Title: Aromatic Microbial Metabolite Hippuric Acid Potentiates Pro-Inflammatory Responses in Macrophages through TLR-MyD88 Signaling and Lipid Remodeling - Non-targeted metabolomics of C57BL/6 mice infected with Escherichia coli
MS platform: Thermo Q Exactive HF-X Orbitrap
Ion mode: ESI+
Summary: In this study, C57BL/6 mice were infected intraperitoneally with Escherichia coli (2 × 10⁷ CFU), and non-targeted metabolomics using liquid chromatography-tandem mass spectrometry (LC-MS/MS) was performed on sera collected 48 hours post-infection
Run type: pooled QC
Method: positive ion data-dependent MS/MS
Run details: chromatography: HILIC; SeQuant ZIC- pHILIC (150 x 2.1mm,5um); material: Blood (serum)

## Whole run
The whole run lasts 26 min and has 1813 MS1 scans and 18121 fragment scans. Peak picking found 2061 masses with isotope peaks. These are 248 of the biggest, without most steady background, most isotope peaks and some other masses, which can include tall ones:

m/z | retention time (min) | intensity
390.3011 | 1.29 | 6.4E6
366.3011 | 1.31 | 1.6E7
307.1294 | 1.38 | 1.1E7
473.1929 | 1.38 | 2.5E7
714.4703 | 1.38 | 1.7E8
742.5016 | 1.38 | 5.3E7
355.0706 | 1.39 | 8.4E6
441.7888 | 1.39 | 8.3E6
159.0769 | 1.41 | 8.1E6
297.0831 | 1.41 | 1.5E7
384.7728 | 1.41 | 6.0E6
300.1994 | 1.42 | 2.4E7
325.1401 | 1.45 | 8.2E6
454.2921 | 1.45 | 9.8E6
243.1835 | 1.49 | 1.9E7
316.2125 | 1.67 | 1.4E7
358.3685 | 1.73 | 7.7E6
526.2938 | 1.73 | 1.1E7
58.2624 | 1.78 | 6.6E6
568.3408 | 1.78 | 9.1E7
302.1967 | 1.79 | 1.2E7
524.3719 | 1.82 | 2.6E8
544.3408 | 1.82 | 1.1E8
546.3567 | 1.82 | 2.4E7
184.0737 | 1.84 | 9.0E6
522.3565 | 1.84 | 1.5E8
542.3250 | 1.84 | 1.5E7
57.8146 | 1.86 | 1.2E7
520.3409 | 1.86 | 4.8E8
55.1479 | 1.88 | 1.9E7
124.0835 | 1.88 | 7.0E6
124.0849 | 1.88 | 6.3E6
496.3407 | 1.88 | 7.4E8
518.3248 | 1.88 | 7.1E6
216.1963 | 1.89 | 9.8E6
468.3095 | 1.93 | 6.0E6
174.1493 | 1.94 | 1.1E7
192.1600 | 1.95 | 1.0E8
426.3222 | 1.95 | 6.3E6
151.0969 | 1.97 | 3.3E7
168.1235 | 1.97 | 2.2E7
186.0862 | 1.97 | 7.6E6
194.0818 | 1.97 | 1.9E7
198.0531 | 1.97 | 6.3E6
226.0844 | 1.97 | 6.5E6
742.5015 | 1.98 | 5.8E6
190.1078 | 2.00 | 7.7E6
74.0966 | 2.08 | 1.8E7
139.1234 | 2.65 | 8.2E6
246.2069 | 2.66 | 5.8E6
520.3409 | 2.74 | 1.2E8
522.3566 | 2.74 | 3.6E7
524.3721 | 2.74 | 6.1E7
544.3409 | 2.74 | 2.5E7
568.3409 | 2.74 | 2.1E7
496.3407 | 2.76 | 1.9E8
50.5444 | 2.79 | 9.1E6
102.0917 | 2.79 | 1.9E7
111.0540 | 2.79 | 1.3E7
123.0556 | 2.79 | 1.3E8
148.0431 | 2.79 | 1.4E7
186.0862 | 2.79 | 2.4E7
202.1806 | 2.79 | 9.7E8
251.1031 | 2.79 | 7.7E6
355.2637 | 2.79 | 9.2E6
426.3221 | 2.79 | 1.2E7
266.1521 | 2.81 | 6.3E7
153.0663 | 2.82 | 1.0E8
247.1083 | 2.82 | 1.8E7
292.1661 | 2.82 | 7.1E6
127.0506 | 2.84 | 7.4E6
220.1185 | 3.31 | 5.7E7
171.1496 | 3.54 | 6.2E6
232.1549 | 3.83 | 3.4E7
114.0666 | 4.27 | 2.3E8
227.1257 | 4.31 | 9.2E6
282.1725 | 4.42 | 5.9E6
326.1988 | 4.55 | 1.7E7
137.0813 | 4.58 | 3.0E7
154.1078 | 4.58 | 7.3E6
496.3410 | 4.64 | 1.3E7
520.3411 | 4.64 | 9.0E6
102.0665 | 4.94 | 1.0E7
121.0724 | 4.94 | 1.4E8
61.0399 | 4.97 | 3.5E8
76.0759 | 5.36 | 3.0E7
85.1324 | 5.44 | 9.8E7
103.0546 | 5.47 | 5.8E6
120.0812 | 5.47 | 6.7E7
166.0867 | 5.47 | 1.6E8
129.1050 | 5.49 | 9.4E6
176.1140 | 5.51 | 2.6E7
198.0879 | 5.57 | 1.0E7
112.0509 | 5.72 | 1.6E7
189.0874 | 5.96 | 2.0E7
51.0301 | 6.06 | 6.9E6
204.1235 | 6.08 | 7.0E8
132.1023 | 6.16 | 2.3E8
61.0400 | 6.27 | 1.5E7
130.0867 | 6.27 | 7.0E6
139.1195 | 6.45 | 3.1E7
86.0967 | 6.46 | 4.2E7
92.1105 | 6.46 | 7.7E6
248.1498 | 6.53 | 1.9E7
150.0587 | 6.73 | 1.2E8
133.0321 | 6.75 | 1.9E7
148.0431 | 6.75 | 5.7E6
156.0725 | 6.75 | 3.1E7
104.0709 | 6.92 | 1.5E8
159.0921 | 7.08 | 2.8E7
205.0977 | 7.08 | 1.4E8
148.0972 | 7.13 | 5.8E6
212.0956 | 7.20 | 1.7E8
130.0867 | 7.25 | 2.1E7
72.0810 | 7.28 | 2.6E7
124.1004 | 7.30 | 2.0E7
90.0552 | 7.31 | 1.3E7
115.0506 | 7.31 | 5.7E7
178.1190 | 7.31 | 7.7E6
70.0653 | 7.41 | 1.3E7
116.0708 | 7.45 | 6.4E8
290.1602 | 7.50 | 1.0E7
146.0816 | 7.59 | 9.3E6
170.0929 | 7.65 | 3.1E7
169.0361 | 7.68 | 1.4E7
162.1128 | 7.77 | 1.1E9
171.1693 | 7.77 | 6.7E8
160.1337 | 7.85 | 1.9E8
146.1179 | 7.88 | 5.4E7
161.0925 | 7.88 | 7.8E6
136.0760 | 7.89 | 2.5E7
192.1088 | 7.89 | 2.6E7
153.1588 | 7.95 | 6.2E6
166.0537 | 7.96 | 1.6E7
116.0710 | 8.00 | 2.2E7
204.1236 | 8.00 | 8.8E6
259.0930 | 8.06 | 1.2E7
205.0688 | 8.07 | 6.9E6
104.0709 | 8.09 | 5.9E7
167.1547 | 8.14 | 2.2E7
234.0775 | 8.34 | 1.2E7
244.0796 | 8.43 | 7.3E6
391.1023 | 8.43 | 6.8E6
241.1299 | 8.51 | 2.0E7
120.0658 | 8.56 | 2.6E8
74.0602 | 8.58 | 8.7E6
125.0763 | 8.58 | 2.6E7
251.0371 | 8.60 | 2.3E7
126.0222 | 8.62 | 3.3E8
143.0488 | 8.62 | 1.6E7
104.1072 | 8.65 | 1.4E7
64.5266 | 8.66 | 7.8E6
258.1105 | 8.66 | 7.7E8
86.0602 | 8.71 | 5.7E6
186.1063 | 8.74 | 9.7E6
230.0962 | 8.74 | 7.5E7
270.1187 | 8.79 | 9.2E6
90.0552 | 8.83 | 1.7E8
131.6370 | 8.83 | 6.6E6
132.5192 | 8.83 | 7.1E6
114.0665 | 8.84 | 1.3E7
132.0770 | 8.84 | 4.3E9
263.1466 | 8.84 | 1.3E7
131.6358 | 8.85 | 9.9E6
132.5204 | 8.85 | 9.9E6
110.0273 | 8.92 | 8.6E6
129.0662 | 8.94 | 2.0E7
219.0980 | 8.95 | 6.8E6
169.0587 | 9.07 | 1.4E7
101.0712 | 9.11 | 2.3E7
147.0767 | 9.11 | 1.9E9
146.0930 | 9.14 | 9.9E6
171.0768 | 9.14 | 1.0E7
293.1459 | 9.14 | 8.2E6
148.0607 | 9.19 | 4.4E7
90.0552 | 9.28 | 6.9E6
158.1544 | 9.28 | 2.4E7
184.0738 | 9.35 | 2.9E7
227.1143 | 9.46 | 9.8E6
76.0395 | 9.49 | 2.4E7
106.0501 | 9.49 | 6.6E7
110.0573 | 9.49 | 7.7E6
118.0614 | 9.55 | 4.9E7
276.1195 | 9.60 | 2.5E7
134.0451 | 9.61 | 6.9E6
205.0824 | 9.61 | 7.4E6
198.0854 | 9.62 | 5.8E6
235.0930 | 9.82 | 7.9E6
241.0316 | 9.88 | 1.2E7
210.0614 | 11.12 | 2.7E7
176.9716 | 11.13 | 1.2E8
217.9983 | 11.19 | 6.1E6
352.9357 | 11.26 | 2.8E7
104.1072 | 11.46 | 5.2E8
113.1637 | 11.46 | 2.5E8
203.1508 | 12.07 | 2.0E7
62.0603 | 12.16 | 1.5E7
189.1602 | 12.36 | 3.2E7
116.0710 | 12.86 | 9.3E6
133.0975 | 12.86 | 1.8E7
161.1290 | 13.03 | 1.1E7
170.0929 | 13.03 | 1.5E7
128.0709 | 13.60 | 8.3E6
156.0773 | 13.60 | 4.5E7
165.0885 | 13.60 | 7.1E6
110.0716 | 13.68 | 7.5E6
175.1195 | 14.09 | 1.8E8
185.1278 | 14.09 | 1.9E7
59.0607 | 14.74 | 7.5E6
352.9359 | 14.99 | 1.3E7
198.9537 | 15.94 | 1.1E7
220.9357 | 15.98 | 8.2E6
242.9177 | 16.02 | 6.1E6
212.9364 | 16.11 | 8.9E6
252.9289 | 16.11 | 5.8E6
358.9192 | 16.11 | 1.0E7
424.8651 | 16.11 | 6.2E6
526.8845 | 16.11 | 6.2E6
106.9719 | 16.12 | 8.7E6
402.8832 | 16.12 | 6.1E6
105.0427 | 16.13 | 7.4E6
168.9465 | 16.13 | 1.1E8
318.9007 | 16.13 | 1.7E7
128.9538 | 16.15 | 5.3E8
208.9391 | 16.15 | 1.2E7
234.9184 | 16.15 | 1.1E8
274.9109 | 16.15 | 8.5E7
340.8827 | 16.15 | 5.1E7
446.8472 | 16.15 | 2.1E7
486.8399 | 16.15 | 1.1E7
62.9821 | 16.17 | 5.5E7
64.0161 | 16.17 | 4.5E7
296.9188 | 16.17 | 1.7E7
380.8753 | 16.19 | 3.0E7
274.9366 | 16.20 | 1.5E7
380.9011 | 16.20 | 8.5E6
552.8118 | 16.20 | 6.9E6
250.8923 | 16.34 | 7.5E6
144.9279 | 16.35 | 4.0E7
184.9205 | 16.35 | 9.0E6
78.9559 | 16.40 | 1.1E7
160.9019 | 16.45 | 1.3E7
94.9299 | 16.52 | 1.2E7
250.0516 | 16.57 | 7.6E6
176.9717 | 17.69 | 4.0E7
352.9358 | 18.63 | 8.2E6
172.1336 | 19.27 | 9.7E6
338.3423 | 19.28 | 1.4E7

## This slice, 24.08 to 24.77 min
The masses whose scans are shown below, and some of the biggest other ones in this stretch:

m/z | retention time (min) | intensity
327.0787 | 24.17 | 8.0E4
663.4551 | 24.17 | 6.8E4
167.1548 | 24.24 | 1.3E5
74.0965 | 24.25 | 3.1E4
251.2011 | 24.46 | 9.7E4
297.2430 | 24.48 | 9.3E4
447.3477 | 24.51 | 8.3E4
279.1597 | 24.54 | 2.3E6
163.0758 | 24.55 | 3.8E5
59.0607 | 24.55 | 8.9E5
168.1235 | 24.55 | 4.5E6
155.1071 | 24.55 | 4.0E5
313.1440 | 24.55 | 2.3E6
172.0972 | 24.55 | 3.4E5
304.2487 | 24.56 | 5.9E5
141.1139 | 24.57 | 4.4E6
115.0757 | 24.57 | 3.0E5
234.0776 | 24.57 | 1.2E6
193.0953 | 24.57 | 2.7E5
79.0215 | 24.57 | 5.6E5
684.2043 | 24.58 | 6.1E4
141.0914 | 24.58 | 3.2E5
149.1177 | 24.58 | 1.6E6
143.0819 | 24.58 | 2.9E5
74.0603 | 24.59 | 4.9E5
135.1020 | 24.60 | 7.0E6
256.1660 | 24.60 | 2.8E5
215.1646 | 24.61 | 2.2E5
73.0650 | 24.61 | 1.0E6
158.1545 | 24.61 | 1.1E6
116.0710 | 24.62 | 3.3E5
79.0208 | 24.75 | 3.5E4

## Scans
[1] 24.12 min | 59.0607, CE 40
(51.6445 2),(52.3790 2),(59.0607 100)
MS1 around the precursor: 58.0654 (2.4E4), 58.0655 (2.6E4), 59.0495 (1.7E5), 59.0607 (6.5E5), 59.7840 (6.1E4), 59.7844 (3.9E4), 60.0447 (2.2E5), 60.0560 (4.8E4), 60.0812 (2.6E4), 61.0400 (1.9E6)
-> Tentative composition C2H7N2+. May be an in-source fragment.

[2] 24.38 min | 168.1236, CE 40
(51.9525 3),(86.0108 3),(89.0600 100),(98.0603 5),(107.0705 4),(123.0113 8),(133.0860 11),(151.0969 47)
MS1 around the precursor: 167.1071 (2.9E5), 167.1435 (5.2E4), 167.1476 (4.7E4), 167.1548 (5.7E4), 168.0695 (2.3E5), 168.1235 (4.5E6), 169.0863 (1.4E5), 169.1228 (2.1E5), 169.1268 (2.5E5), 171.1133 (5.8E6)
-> [M+NH4]+ of C6H14O4; a weak lead is Triethylene glycol, OCCOCCOCCO or something close to it. Class: Organooxygen compounds.
Peaks: 151.0969 C6H15O4+ | 133.0860 C6H13O3+ | 107.0705 C4H11O3+ | 89.0600 C4H9O2+
Possible structures for C6H14O4 [M+NH4]+ (probability): Triethylene glycol, OCCOCCOCCO (0.49) | none of these (0.51)

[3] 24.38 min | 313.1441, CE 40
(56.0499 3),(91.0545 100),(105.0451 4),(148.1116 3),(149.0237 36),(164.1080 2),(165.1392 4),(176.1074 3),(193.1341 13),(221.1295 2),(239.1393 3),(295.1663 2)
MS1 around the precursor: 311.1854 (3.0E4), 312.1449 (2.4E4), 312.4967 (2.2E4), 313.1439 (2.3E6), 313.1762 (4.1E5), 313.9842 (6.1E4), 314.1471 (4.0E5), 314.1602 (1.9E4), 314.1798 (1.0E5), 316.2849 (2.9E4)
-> [M+H]+ of C19H20O4; probably Benzyl butyl phthalate, CCCCOC(=O)c1ccccc1C(=O)OCc1ccccc1 or a near isomer. Class: Benzene and substituted derivatives.
Peaks: 149.0237 C8H5O3+ | 91.0545 C7H7+

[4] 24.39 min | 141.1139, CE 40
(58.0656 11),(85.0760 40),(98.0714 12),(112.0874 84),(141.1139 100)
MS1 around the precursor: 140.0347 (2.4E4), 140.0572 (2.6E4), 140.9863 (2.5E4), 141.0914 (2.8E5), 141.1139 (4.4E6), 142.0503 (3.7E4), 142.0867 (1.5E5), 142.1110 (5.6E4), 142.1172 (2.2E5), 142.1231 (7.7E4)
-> [M+H]+ of C6H12N4; probably Methenamine, C1N2CN3CN1CN(C2)C3 or a near isomer. Class: Diazinanes.
Peaks: 141.1139 C6H13N4+ (precursor) | 112.0874 C5H10N3+ | 98.0714 C4H8N3+ | 85.0760 C4H9N2+ | 58.0656 C3H8N+
Possible structures for C6H12N4 [M+H]+ (probability): Methenamine, C1N2CN3CN1CN(C2)C3 (0.45) | none of these (0.55)

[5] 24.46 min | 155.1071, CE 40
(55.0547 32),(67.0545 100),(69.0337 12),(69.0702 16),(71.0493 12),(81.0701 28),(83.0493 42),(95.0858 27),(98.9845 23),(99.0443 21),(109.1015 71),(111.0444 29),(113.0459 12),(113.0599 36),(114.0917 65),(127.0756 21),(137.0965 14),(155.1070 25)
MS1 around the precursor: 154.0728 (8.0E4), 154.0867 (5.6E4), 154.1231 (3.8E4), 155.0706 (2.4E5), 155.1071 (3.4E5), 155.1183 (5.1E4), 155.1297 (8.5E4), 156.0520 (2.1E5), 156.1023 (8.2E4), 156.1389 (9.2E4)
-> Ion C9H15O2+, likely [M+H]+ of C9H14O2; structure open. The spectrum may be mixed.
Peaks: 155.1070 C9H15O2+ (precursor) | 137.0965 C9H13O+ | 127.0756 C7H11O2+ | 113.0599 C6H9O2+ | 111.0444 C6H7O2+ | 109.1015 C8H13+ | 99.0443 C5H7O2+ | 95.0858 C7H11+ | 83.0493 C5H7O+ | 81.0701 C6H9+ | 71.0493 C4H7O+ | 69.0702 C5H9+ | 69.0337 C4H5O+ | 67.0545 C5H7+ | 55.0547 C4H7+

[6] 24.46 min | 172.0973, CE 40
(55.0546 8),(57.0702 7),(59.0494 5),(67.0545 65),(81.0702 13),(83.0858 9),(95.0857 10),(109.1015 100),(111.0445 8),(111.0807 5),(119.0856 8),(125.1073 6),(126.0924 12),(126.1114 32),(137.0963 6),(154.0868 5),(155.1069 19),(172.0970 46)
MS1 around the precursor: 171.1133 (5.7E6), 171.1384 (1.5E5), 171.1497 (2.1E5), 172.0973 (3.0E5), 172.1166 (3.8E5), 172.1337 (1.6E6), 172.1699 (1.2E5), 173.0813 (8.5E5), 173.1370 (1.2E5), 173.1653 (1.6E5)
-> Ion formula C8H14NO3+; adduct and structure open. The spectrum may be mixed.

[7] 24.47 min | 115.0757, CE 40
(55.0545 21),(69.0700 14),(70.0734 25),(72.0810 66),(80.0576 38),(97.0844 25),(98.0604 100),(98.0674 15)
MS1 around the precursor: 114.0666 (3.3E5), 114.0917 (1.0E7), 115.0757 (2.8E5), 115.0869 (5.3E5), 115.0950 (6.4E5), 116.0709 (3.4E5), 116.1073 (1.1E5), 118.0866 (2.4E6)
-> Ion C6H11O2+, likely [M+H]+ of C6H10O2; structure open. The spectrum may be mixed.

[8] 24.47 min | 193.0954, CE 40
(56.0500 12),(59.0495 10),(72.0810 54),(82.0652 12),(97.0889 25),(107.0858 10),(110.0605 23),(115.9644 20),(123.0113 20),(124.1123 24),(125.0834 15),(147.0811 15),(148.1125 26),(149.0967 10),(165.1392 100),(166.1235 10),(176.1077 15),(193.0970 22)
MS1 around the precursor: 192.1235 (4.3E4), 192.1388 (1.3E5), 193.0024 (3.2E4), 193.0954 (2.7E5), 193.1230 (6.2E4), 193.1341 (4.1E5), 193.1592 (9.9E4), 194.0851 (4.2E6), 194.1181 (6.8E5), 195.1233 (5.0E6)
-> Ion formula C8H14N2NaO2+; adduct and structure open. Another ion of the same compound would help confirm this. The spectrum may be mixed.

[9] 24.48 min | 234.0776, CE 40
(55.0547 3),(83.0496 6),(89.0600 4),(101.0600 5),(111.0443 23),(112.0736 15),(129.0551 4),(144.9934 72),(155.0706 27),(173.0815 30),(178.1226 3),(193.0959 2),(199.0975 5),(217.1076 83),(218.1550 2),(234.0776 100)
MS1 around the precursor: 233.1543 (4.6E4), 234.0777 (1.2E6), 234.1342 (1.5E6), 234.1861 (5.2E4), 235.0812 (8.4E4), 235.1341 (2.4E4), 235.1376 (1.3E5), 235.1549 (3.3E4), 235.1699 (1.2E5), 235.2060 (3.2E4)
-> Ion C7H17NNaO4S+, likely [M+Na]+ of C7H17NO4S; structure open. The spectrum may be mixed.

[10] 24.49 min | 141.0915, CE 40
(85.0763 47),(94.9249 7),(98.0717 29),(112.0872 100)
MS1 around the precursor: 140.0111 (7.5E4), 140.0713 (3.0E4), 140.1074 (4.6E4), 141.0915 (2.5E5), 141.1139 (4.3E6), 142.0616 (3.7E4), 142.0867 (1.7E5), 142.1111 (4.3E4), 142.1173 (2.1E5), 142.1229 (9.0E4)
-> Ion C8H13O2+, likely [M+H]+ of C8H12O2; structure open. The spectrum may be mixed.

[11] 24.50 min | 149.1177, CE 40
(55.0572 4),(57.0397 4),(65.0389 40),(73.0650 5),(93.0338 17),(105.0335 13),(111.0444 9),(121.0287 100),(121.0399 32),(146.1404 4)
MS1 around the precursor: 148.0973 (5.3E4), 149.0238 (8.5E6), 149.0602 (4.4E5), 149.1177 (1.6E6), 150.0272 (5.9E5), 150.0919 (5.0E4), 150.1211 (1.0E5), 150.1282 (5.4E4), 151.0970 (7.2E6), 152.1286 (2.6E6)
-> Tentative composition C7H17O3+. The spectrum may be mixed.

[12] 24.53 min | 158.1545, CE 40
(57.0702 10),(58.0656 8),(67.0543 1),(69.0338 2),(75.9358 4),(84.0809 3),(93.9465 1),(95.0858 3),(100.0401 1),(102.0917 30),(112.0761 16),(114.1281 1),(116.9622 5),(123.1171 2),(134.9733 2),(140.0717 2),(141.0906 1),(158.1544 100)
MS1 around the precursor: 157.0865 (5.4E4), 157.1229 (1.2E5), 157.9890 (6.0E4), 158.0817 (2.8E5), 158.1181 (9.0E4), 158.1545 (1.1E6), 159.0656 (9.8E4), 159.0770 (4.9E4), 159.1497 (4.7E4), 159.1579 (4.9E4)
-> Ion C9H20NO+, likely [M+H]+ of C9H19NO; structure open.
Peaks: 158.1544 C9H20NO+ (precursor) | 123.1171 C9H15+ | 114.1281 C7H16N+ | 102.0917 C5H12NO+ | 95.0858 C7H11+ | 84.0809 C5H10N+ | 69.0338 C4H5O+ | 67.0543 C5H7+ | 58.0656 C3H8N+ | 57.0702 C4H9+

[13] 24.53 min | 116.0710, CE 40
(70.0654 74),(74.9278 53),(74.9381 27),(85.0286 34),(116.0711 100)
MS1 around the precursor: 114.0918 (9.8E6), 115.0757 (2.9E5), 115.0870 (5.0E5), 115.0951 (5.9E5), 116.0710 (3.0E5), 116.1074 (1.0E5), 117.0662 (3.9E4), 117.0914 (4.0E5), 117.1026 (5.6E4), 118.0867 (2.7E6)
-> Ion C5H10NO2+, likely [M+H]+ of C5H9NO2; structure open. Class: Carboxylic acids and derivatives.
Peaks: 116.0711 C5H10NO2+ (precursor) | 85.0286 C4H5O2+ | 70.0654 C4H8N+
Possible structures for C5H9NO2 [M+H]+ (probability): Proline, O=C(O)C1CCCN1 (0.41) | Allylglycine, C=CCC(N)C(=O)O (0.03) | none of these (0.56)

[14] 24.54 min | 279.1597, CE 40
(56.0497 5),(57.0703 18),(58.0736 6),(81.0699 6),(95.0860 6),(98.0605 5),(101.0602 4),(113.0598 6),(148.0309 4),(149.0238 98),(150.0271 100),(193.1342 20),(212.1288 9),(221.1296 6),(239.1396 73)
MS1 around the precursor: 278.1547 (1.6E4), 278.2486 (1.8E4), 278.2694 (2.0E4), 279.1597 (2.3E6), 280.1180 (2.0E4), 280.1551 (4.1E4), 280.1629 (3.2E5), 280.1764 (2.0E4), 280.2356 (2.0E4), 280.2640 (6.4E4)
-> Ion formula C16H23O4+; adduct and structure open. Much of the strong signal is not assigned to this ion.

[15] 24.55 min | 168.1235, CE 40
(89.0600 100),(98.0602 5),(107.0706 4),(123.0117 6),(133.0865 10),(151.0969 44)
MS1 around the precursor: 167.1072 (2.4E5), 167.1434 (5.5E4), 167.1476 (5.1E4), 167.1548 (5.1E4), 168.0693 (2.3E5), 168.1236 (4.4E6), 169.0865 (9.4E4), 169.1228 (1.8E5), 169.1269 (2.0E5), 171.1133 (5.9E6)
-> [M+NH4]+ of C6H14O4; a weak lead is Triethylene glycol, OCCOCCOCCO or something close to it. Class: Organooxygen compounds.
Peaks: 151.0969 C6H15O4+ | 133.0865 C6H13O3+ | 89.0600 C4H9O2+
Possible structures for C6H14O4 [M+NH4]+ (probability): Triethylene glycol, OCCOCCOCCO (0.49) | none of these (0.51)

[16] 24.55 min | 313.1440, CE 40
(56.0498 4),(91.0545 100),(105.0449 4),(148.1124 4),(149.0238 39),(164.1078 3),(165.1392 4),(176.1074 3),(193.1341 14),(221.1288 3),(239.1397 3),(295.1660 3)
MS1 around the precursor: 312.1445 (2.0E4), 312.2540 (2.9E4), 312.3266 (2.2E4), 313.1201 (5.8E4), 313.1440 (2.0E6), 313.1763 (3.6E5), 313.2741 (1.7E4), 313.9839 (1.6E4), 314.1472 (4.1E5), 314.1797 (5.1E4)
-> Tentative composition C19H21O4+. Another ion of the same compound would help confirm this.
Peaks: 149.0238 C8H5O3+ | 91.0545 C7H7+

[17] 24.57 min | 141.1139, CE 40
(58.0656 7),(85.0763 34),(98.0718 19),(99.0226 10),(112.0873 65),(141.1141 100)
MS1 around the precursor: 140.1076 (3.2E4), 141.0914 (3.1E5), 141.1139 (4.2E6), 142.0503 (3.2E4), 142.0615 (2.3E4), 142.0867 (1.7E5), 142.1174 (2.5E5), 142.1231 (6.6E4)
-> [M+H]+ of C6H12N4; probably Methenamine, C1N2CN3CN1CN(C2)C3 or a near isomer. Class: Diazinanes.
Peaks: 141.1141 C6H13N4+ (precursor) | 112.0873 C5H10N3+ | 98.0718 C4H8N3+ | 85.0763 C4H9N2+ | 58.0656 C3H8N+
Possible structures for C6H12N4 [M+H]+ (probability): Methenamine, C1N2CN3CN1CN(C2)C3 (0.45) | none of these (0.55)

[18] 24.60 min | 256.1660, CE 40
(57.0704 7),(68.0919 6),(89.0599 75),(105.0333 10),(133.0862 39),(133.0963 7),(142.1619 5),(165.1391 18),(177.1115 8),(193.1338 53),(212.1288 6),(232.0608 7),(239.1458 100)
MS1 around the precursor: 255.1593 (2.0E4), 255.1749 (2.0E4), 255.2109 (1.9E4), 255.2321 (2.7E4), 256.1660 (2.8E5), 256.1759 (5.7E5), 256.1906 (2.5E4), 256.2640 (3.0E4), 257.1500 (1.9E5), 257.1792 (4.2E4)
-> Tentative composition C12H22N3O3+. Another ion of the same compound would help confirm this. The spectrum may be mixed.
Peaks: 212.1288 C11H18NO3+ | 193.1338 C11H17N2O+ | 165.1391 C10H17N2+ | 105.0333 C7H5O+ | 57.0704 C4H9+

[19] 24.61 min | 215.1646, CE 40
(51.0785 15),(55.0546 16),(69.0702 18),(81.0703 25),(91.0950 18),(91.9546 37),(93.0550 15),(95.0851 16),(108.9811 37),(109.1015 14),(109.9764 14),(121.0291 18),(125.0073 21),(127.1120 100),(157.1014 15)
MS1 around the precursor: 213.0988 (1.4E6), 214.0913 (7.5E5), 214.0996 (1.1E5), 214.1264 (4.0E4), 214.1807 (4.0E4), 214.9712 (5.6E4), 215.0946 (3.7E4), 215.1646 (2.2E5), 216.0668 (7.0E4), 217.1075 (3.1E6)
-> Tentative composition C12H23O3+. The call may need more than this one scan. The spectrum may be mixed.
Peaks: 127.1120 C8H15O+ | 109.1015 C8H13+ | 95.0851 C7H11+ | 93.0550 C3H9O3+ | 81.0703 C6H9+ | 69.0702 C5H9+ | 55.0546 C4H7+

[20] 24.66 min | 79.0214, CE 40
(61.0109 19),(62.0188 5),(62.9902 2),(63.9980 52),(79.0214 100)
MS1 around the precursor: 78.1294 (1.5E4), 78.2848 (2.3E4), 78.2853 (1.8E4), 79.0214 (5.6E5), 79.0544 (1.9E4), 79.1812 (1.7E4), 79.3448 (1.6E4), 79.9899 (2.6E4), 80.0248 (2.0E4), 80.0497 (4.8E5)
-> [M+H]+ of C2H6OS; probably Dimethyl sulfoxide, C[S+](C)[O-] or a near isomer.
Peaks: 79.0214 C2H7OS+ (precursor) | 61.0109 C2H5S+
Possible structures for C2H6OS [M+H]+ (probability): Dimethyl sulfoxide, C[S+](C)[O-] (0.45) | none of these (0.55)

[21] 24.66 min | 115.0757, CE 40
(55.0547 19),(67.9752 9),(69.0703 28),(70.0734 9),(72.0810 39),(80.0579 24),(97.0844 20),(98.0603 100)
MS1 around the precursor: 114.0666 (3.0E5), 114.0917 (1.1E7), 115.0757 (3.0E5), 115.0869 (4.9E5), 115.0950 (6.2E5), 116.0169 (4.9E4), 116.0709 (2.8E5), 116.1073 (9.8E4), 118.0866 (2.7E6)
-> Ion C6H11O2+, likely [M+H]+ of C6H10O2; structure open. The spectrum may be mixed.

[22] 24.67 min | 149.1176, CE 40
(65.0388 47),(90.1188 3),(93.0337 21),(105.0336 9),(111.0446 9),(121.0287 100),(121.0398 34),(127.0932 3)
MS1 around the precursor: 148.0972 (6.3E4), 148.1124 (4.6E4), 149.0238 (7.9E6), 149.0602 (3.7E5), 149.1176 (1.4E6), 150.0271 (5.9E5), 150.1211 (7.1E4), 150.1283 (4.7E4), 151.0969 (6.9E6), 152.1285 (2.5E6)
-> Tentative composition C7H17O3+. The spectrum may be mixed.

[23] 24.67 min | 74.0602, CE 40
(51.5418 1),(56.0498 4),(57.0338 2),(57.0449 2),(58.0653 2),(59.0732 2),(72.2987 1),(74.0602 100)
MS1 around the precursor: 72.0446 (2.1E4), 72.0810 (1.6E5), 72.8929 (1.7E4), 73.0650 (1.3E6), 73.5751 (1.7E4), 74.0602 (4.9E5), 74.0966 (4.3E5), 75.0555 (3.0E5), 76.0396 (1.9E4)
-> Ion C3H8NO+, likely [M+H]+ of C3H7NO; structure open. The spectrum may be mixed.

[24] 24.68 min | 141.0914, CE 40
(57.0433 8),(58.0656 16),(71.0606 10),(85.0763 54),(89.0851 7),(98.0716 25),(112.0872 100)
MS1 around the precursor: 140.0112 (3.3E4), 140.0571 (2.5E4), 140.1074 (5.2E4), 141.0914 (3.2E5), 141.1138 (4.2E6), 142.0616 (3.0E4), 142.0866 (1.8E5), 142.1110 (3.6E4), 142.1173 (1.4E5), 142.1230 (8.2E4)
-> Ion C8H13O2+, likely [M+H]+ of C8H12O2; structure open. The spectrum may be mixed.

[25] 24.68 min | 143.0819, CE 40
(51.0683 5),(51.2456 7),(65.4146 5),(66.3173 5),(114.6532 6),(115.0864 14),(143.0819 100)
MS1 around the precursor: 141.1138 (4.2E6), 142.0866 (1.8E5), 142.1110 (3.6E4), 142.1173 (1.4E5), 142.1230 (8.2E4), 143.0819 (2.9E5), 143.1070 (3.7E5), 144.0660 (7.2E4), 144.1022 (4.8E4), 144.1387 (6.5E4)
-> Ion formula C6H11N2O2+; adduct and structure open. A better scan would help confirm this. The spectrum may be mixed.

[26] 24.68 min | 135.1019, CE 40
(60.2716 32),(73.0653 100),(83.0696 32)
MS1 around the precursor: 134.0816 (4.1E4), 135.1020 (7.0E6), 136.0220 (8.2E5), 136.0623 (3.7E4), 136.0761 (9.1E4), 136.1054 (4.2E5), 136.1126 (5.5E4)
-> Ion formula C6H15O3+; adduct and structure open. Another ion of the same compound would help confirm this.
Peaks: 73.0653 C4H9O+

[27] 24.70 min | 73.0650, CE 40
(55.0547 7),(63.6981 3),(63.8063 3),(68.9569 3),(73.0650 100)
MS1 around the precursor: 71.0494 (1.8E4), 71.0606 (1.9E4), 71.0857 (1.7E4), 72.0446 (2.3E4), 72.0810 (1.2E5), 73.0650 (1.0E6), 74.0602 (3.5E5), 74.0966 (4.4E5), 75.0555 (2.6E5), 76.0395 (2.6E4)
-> Ion formula C4H9O+; adduct and structure open. A better scan would help confirm this.

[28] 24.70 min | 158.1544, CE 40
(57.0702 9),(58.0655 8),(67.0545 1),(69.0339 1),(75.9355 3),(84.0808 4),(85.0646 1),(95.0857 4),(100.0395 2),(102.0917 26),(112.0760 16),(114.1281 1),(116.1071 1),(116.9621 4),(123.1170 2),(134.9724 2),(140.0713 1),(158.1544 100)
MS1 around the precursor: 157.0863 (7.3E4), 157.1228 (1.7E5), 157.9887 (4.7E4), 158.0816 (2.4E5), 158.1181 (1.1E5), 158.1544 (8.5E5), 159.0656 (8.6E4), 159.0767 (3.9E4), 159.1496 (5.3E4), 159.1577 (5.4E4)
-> Ion formula C9H20NO+; adduct and structure open.
Peaks: 158.1544 C9H20NO+ (precursor) | 123.1170 C9H15+ | 116.1071 C6H14NO+ | 114.1281 C7H16N+ | 102.0917 C5H12NO+ | 95.0857 C7H11+ | 85.0646 C5H9O+ | 84.0808 C5H10N+ | 69.0339 C4H5O+ | 58.0655 C3H8N+ | 57.0702 C4H9+

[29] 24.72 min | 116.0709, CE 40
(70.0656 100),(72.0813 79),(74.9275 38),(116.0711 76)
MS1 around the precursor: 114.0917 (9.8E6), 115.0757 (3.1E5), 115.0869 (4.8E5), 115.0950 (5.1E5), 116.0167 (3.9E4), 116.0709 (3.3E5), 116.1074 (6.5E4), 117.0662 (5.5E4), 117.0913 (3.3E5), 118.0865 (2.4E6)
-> Ion formula C5H10NO2+; adduct and structure open.
Peaks: 116.0711 C5H10NO2+ (precursor) | 72.0813 C4H10N+ | 70.0656 C4H8N+
Possible structures for C5H9NO2 [M+H]+ (probability): Proline, O=C(O)C1CCCN1 (0.30) | 3-amino-4,4-dimethyloxetan-2-one, CC1(C)OC(=O)C1N (0.06) | none of these (0.64)

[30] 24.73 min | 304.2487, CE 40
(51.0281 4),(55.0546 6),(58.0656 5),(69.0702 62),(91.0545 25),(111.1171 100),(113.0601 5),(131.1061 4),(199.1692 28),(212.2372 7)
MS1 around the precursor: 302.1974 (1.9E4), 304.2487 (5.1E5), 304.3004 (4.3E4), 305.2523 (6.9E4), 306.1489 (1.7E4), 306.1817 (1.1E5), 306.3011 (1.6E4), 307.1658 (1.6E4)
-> Ion formula C16H34NO4+; adduct and structure open. Class: Carboxylic acids and derivatives.
Peaks: 212.2372 C14H30N+ | 199.1692 C12H23O2+ | 113.0601 C6H9O2+ | 111.1171 C8H15+ | 91.0545 C7H7+ | 69.0702 C5H9+ | 55.0546 C4H7+

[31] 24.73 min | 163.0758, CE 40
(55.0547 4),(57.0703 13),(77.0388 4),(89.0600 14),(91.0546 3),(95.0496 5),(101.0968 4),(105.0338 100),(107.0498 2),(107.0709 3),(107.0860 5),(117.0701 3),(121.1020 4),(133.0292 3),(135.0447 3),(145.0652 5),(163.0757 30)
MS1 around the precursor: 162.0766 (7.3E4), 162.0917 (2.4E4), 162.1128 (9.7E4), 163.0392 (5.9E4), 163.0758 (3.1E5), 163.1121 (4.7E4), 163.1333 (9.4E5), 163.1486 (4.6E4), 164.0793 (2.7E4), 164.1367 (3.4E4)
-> Ion formula C10H11O2+; adduct and structure open.
Peaks: 163.0757 C10H11O2+ (precursor) | 145.0652 C10H9O+ | 107.0860 C8H11+ | 105.0338 C7H5O+ | 95.0496 C6H7O+
Possible structures for C10H10O2 [M+H]+ (probability): Benzoylacetone, CC(=O)CC(=O)c1ccccc1 (0.48) | Allyl benzoate, C=CCOC(=O)c1ccccc1 (0.10) | none of these (0.42)

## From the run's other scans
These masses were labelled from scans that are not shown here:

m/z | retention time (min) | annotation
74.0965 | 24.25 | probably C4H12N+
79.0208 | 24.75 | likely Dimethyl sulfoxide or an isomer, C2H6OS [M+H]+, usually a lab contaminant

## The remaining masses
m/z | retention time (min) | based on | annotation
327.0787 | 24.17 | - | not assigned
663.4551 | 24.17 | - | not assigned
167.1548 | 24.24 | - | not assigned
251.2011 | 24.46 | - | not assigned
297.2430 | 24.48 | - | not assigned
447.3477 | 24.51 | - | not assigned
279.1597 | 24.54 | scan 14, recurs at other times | probably C16H23O4+ (the spectrum may be mixed) (perhaps background, or a peak's tail)
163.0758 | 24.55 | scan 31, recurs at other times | C10H11O2+ (perhaps background, or a peak's tail)
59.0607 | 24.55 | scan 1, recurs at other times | tentatively C2H7N2+ (perhaps background, or a peak's tail)
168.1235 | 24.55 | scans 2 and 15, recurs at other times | tentatively Triethylene glycol or an isomer, C6H14O4 [M+NH4]+, usually a lab contaminant (perhaps background, or a peak's tail)
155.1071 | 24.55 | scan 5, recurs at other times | probably C9H14O2 [M+H]+ (the spectrum may be mixed) (perhaps background, or a peak's tail)
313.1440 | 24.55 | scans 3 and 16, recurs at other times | likely Benzyl butyl phthalate or an isomer, C19H20O4 [M+H]+, usually a lab contaminant (perhaps background, or a peak's tail)
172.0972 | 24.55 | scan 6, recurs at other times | probably C8H14NO3+ (the spectrum may be mixed) (perhaps background, or a peak's tail)
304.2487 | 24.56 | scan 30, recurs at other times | C16H34NO4+ (perhaps background, or a peak's tail)
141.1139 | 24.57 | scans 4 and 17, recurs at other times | likely Methenamine or an isomer, C6H12N4 [M+H]+, usually a lab contaminant (perhaps background, or a peak's tail)
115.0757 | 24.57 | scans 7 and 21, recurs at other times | probably C6H10O2 [M+H]+ (the spectrum may be mixed) (perhaps background, or a peak's tail)
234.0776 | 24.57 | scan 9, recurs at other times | probably C7H17NO4S [M+Na]+ (the spectrum may be mixed) (perhaps background, or a peak's tail)
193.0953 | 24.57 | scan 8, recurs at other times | probably C8H14N2NaO2+ (the spectrum may be mixed) (perhaps background, or a peak's tail)
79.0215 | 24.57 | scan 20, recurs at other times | likely Dimethyl sulfoxide or an isomer, C2H6OS [M+H]+, usually a lab contaminant (perhaps background, or a peak's tail)
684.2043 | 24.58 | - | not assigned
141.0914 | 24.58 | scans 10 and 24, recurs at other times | probably C8H12O2 [M+H]+ (the spectrum may be mixed) (perhaps background, or a peak's tail)
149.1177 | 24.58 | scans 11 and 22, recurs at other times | tentatively C7H17O3+ (the spectrum may be mixed) (perhaps background, or a peak's tail)
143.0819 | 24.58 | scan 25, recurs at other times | probably C6H11N2O2+ (the spectrum may be mixed) (perhaps background, or a peak's tail)
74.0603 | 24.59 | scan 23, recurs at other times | probably C3H7NO [M+H]+ (the spectrum may be mixed) (perhaps background, or a peak's tail)
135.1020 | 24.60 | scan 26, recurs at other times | probably C6H15O3+ (perhaps background, or a peak's tail)
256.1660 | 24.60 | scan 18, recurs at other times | tentatively C12H22N3O3+ (the spectrum may be mixed) (perhaps background, or a peak's tail)
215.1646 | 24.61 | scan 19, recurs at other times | tentatively C12H23O3+ (the spectrum may be mixed) (perhaps background, or a peak's tail)
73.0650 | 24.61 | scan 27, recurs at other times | probably C4H9O+ (perhaps background, or a peak's tail)
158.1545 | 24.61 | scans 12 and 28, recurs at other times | probably C9H19NO [M+H]+ (perhaps background, or a peak's tail)
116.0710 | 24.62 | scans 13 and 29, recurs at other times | probably C5H9NO2 [M+H]+ (perhaps background, or a peak's tail)